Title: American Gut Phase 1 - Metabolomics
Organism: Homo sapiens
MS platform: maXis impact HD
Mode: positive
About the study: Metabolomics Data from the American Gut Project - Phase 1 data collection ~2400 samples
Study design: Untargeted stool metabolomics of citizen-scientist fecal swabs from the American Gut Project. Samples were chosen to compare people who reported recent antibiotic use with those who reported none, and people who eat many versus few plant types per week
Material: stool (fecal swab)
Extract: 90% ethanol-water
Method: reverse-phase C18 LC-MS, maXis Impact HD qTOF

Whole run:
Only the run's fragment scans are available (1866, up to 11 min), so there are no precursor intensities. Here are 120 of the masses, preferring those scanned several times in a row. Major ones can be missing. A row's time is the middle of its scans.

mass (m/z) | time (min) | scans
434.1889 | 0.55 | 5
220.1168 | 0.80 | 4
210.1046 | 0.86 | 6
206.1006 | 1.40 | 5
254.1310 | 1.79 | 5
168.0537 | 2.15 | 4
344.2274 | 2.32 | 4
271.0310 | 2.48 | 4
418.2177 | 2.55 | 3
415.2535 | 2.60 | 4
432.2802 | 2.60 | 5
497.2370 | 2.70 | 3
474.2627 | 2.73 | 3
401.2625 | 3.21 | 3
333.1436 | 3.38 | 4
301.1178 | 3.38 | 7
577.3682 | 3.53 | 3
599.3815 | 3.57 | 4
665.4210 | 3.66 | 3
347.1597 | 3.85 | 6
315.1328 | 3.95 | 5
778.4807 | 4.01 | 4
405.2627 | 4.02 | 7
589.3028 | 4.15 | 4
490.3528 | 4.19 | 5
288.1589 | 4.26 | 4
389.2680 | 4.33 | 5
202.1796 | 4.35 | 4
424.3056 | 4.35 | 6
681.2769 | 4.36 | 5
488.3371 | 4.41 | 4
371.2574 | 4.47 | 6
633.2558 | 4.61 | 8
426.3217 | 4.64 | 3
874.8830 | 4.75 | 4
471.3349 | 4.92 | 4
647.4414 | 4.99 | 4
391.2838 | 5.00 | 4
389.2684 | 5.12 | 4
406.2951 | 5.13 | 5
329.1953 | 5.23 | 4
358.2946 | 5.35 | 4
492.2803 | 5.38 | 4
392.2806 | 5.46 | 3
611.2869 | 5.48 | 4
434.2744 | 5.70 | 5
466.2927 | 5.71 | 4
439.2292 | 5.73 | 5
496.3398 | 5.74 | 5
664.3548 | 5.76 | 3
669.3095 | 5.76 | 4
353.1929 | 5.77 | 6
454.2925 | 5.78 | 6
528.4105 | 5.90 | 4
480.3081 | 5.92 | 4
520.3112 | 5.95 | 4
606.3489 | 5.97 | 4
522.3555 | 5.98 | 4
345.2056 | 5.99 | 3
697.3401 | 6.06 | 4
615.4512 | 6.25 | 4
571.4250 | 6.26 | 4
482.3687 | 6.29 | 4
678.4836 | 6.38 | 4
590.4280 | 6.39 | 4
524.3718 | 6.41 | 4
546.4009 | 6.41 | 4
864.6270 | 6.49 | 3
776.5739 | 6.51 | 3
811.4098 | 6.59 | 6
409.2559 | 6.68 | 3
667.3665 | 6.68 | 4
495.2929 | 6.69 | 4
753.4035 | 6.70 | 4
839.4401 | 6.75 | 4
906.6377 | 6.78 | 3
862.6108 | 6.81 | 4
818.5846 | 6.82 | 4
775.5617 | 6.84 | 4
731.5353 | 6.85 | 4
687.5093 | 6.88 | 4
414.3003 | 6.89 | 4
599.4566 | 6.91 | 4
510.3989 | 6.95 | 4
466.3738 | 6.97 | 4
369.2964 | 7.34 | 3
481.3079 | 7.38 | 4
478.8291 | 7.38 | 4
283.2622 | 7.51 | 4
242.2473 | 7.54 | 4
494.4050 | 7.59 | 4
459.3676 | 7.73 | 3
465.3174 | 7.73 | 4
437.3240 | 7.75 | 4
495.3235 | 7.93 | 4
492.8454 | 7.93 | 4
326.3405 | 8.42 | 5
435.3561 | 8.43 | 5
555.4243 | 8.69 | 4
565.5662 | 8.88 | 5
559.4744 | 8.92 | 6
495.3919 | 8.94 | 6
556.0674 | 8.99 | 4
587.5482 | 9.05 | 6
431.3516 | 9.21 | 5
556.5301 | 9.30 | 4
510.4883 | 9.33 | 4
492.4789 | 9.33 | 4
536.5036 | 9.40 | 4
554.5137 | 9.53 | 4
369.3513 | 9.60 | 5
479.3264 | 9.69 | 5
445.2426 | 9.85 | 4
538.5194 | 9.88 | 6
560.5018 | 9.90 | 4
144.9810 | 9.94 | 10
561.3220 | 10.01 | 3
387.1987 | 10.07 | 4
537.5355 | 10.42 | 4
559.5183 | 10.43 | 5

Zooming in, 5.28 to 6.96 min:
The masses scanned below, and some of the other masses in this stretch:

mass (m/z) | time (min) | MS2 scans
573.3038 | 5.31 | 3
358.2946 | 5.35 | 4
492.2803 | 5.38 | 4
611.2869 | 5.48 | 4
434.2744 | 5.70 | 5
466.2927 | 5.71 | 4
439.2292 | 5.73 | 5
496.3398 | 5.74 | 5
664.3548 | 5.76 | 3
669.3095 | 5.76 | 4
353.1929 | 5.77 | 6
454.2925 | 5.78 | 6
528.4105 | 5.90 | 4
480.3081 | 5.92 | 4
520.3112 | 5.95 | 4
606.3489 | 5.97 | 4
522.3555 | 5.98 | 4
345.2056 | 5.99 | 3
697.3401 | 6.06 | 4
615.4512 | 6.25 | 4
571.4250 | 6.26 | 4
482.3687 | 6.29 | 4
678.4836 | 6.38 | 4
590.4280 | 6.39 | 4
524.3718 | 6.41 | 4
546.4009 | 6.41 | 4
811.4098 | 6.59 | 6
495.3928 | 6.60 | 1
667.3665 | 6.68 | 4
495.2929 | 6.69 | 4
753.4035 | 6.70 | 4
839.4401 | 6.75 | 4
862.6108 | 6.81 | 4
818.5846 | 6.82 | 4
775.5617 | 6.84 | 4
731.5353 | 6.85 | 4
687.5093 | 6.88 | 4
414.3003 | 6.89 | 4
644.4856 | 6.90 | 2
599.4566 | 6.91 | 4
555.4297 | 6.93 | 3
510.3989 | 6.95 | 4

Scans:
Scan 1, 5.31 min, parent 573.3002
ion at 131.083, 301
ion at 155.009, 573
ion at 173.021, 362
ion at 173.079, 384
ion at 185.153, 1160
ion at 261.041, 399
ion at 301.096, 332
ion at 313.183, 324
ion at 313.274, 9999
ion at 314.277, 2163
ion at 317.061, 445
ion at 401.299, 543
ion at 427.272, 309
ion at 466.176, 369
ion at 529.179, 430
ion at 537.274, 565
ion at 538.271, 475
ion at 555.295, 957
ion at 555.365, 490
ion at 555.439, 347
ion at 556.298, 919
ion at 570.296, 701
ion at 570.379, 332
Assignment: Tentatively the lipid LPI 16:0 (C25H49O12P, [M+H]+). This scan alone may not settle the call. Confidence 0.60.
Peak formulas, by exact mass:
  m/z 155.009 C3H8O5P+
  m/z 185.153 C11H21O2+
  m/z 313.274 C19H37O3+
  m/z 317.061 C9H18O10P+
  m/z 555.295 C25H48O11P+ (loss of H2O)

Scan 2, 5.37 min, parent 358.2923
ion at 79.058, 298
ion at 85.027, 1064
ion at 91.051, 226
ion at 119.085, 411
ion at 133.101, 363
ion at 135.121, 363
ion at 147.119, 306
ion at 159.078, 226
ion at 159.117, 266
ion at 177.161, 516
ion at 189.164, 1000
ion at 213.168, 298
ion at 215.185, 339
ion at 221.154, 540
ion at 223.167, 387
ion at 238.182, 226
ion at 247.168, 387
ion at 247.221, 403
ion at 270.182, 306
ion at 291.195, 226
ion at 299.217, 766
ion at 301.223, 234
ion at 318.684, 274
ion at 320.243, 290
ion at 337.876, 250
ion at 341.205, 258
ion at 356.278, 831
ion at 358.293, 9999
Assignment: Precursor loses C3H9N to 299.217. Low-mass fragments fit 133.101 C10H13+, 119.085 C9H11+, 85.027 C4H5O2+. Formula: undetermined. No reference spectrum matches.

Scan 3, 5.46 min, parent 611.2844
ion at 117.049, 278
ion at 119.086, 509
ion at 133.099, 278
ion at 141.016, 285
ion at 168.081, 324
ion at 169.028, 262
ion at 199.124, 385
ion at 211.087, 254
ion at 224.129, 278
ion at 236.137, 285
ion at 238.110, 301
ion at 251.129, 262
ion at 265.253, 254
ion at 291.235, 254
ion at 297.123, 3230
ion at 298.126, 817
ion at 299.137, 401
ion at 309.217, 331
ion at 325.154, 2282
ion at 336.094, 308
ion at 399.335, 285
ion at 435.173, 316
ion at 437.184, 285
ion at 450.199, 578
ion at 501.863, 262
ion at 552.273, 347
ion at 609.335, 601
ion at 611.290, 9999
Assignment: Low-mass fragments fit 168.081 C12H10N+, 119.086 C9H11+. Formula: undetermined. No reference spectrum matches.

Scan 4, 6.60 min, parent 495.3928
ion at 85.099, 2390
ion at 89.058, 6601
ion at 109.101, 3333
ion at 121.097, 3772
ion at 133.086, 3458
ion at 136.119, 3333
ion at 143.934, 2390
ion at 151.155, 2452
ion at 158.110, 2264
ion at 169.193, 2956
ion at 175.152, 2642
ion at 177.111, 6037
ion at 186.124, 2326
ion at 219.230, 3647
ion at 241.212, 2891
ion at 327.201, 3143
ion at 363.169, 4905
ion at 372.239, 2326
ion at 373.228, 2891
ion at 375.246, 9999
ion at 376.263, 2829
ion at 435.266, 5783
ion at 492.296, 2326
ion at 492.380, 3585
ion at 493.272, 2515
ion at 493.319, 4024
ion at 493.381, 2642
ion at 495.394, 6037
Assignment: Low-mass fragments fit 109.101 C8H13+. Formula: undetermined. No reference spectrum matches.

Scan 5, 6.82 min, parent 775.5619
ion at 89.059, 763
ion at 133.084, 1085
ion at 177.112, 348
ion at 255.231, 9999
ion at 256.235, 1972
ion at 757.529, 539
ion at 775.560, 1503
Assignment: Tentative composition C39H81O14+. The selected precursor is its M+2 isotope peak. Confidence 0.54.

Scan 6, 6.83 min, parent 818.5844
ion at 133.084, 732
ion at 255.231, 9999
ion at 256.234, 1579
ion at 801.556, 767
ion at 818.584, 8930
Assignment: Likely CCCCCCCCCCCCCC(=O)OCCOCCOCCOCCOCCOCCOCCOCCOCCOCCOCCOCCOCCO or a close isomer (C40H80O15, [M+NH4]+). Confidence 0.78. Class: Fatty Acyls.
Peak formulas, by exact mass:
  m/z 255.231 C16H31O2+
  m/z 801.556 C40H81O15+ (loss of NH3)
  m/z 818.584 C40H84NO15+ precursor

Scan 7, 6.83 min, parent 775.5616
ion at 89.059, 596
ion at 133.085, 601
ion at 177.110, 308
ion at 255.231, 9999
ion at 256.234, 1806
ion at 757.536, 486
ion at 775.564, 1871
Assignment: Tentative composition C39H81O14+. The selected precursor is its M+2 isotope peak. Confidence 0.66.

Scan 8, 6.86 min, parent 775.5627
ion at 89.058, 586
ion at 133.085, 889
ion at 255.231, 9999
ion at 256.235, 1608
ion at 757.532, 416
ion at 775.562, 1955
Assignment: Tentative composition C39H81O14+. The selected precursor is its M+2 isotope peak. Confidence 0.65.

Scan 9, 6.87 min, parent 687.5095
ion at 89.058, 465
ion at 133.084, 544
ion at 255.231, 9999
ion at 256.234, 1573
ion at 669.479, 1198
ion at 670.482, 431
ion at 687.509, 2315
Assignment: Tentative composition C35H73O12+. Confidence 0.71. Class: Organooxygen compounds. The selected precursor is its M+2 isotope peak.

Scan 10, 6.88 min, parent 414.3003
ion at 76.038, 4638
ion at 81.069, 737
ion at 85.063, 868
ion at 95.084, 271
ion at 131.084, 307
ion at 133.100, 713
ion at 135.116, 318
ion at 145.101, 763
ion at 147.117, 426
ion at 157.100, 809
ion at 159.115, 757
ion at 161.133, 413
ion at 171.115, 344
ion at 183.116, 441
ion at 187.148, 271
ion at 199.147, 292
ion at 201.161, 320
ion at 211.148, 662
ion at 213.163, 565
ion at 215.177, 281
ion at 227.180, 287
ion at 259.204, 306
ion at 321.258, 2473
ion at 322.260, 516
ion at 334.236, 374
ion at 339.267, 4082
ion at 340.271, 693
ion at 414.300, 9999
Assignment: Composition C26H40NO3+; not identified further. Confidence 1.00. Class: Steroids and steroid derivatives.
Peak formulas, by exact mass:
  m/z 81.069 C6H9+
  m/z 95.084 C7H11+
  m/z 135.116 C10H15+
  m/z 145.101 C11H13+
  m/z 147.117 C11H15+
  m/z 157.100 C12H13+
  m/z 161.133 C12H17+
  m/z 183.116 C14H15+
  m/z 187.148 C14H19+
  m/z 199.147 C15H19+
  m/z 211.148 C16H19+
  m/z 213.163 C16H21+
  m/z 227.180 C17H23+ (loss of C9H17NO3)
  m/z 259.204 C18H27O+ (loss of C8H13NO2)
  m/z 321.258 C24H33+ (loss of C2H7NO3)
  m/z 334.236 C20H32NO3+ (loss of C6H8)
  m/z 339.267 C24H35O+ (loss of C2H5NO2)
  m/z 414.300 C26H40NO3+ precursor
Candidates, with the chance of each:
  CC(CCC(=O)NCC(=O)O)C1CCC2C3CC=C4CC(O)CCC4(C)C3CCC12C as [M+H-H2O]+: 17%
  Glycohyodeoxycholic acid, CC(CCC(=O)NCC(=O)O)C1CCC2C3CC(O)C4CC(O)CCC4(C)C3CCC12C as [M+H-2H2O]+: 9%
  Glycoursodeoxycholic acid, CC(CCC(=O)NCC(=O)O)C1CCC2C3C(O)CC4CC(O)CCC4(C)C3CCC12C as [M+H-2H2O]+: 6%
  glycodeoxycholic acid, CC(CCC(=O)NCC(=O)O)C1CCC2C3CCC4CC(O)CCC4(C)C3CC(O)C12C as [M+H-2H2O]+: 4%
  other: 64%

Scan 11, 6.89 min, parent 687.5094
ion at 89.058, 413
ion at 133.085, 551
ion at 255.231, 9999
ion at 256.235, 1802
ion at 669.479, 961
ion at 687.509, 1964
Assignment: Tentative composition C35H73O12+. Confidence 0.72. Class: Organooxygen compounds. The selected precursor is its M+2 isotope peak.

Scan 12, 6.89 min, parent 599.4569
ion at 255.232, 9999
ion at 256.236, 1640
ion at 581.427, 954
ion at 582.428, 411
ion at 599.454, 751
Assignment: Tentative composition C31H65O10+. The selected precursor is its M+2 isotope peak. Confidence 0.64.

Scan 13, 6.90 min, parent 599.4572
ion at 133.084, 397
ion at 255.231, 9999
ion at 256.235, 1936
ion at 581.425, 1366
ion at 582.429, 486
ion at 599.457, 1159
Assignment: Tentative composition C31H65O10+. The selected precursor is its M+2 isotope peak. Confidence 0.57.

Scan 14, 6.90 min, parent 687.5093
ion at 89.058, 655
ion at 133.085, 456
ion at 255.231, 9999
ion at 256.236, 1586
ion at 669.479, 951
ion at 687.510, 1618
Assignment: Likely formula C35H72O12 ([M+H]+, ion C35H73O12+). The selected precursor is its M+2 isotope peak. Confidence 0.76.

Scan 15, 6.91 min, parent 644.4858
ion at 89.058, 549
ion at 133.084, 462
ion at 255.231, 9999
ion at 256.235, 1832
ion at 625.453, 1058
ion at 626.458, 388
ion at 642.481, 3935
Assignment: Tentative composition C34H71KNO7+. This ion alone may not settle the call. Confidence 0.72.
Peak formulas, by exact mass:
  m/z 255.231 C16H31O2+

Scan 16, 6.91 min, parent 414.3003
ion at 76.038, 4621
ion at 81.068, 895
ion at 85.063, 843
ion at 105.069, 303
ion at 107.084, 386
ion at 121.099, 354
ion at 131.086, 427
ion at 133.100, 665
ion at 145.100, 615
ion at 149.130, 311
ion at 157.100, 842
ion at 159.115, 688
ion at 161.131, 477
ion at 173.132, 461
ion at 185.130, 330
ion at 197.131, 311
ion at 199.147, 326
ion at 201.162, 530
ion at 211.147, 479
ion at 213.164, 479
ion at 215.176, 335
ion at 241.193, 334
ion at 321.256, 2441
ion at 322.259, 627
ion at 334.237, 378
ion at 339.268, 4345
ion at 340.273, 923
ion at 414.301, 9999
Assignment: Composition C26H40NO3+; not identified further. Confidence 1.00. Class: Steroids and steroid derivatives.
Peak formulas, by exact mass:
  m/z 131.086 C10H11+
  m/z 145.100 C11H13+
  m/z 157.100 C12H13+
  m/z 161.131 C12H17+
  m/z 173.132 C13H17+
  m/z 197.131 C15H17+
  m/z 199.147 C15H19+
  m/z 201.162 C15H21+
  m/z 211.147 C16H19+
  m/z 213.164 C16H21+
  m/z 321.256 C24H33+ (loss of C2H7NO3)
  m/z 334.237 C20H32NO3+ (loss of C6H8)
  m/z 339.268 C24H35O+ (loss of C2H5NO2)
  m/z 414.301 C26H40NO3+ precursor
Candidates, with the chance of each:
  CC(CCC(=O)NCC(=O)O)C1CCC2C3CC=C4CC(O)CCC4(C)C3CCC12C as [M+H-H2O]+: 17%
  Glycohyodeoxycholic acid, CC(CCC(=O)NCC(=O)O)C1CCC2C3CC(O)C4CC(O)CCC4(C)C3CCC12C as [M+H-2H2O]+: 9%
  Glycoursodeoxycholic acid, CC(CCC(=O)NCC(=O)O)C1CCC2C3C(O)CC4CC(O)CCC4(C)C3CCC12C as [M+H-2H2O]+: 6%
  glycodeoxycholic acid, CC(CCC(=O)NCC(=O)O)C1CCC2C3CCC4CC(O)CCC4(C)C3CC(O)C12C as [M+H-2H2O]+: 4%
  other: 64%

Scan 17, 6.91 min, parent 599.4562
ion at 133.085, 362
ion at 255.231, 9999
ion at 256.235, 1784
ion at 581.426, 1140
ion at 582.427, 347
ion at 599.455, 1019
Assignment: Tentative composition C31H65O10+. The selected precursor is its M+2 isotope peak. Confidence 0.62.

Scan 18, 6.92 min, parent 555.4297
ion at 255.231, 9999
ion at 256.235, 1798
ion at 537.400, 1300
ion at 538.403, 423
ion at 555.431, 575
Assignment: Tentative composition C29H61O9+. The selected precursor is its M+2 isotope peak. Confidence 0.71.

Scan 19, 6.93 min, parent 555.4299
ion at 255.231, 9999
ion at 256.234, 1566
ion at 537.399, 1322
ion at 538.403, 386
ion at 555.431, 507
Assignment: Tentative composition C29H61O9+. The selected precursor is its M+2 isotope peak. Confidence 0.56.

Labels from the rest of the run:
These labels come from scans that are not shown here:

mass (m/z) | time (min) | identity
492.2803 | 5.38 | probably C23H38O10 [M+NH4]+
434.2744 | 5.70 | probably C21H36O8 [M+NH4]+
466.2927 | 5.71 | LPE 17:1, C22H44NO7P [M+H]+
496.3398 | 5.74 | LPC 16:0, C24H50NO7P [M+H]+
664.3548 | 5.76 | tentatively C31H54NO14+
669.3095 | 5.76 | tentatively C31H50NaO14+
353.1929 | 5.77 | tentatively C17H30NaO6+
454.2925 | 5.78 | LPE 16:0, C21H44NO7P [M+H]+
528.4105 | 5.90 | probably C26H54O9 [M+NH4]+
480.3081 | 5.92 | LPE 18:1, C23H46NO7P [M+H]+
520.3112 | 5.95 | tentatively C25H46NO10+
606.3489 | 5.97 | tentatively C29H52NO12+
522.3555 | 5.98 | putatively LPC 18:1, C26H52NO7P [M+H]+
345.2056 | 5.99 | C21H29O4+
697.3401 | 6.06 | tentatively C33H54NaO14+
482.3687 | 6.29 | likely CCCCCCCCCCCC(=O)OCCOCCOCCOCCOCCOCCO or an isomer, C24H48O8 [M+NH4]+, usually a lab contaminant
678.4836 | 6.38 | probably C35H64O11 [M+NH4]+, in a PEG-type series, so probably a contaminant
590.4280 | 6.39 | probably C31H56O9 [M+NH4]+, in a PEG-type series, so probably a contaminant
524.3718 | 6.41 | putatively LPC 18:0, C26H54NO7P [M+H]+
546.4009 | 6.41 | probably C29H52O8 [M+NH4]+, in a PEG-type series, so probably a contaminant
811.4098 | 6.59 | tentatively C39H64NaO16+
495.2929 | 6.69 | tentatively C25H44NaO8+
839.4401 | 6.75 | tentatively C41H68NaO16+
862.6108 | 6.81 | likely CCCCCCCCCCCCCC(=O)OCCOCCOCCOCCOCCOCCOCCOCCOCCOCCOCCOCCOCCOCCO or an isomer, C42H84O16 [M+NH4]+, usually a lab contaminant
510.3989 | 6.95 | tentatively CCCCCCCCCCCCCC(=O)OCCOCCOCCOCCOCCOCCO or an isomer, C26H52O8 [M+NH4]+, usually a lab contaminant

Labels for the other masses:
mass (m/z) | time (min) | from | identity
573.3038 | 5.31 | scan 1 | tentatively LPI 16:0, C25H49O12P [M+H]+
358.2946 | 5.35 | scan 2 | unlabelled
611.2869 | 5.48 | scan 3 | unlabelled
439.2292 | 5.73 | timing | probably [M+Na]+ of the molecule that gives 434.2744 (C21H36O8)
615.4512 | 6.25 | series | likely a PEG-type polymer or detergent, in a series with steps of C2H4O
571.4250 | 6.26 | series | likely a PEG-type polymer or detergent, in a series with steps of C2H4O
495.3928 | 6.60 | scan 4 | unlabelled
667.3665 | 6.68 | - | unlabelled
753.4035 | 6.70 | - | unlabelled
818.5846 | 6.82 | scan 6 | likely CCCCCCCCCCCCCC(=O)OCCOCCOCCOCCOCCOCCOCCOCCOCCOCCOCCOCCOCCO or an isomer, C40H80O15 [M+NH4]+, usually a lab contaminant
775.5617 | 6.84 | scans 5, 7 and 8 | perhaps an isotope peak of C39H81O14+
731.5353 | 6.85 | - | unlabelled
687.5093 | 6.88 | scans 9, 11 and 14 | perhaps an isotope peak of C35H73O12+
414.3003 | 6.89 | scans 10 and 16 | C26H40NO3+
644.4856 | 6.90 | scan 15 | tentatively C34H71KNO7+
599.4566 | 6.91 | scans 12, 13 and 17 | perhaps an isotope peak of C31H65O10+
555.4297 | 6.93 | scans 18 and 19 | perhaps an isotope peak of C29H61O9+

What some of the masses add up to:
- At 5.70 min, 2 masses probably come from one molecule, C21H36O8: 434.2744 [M+NH4]+ and 439.2292 [M+Na]+.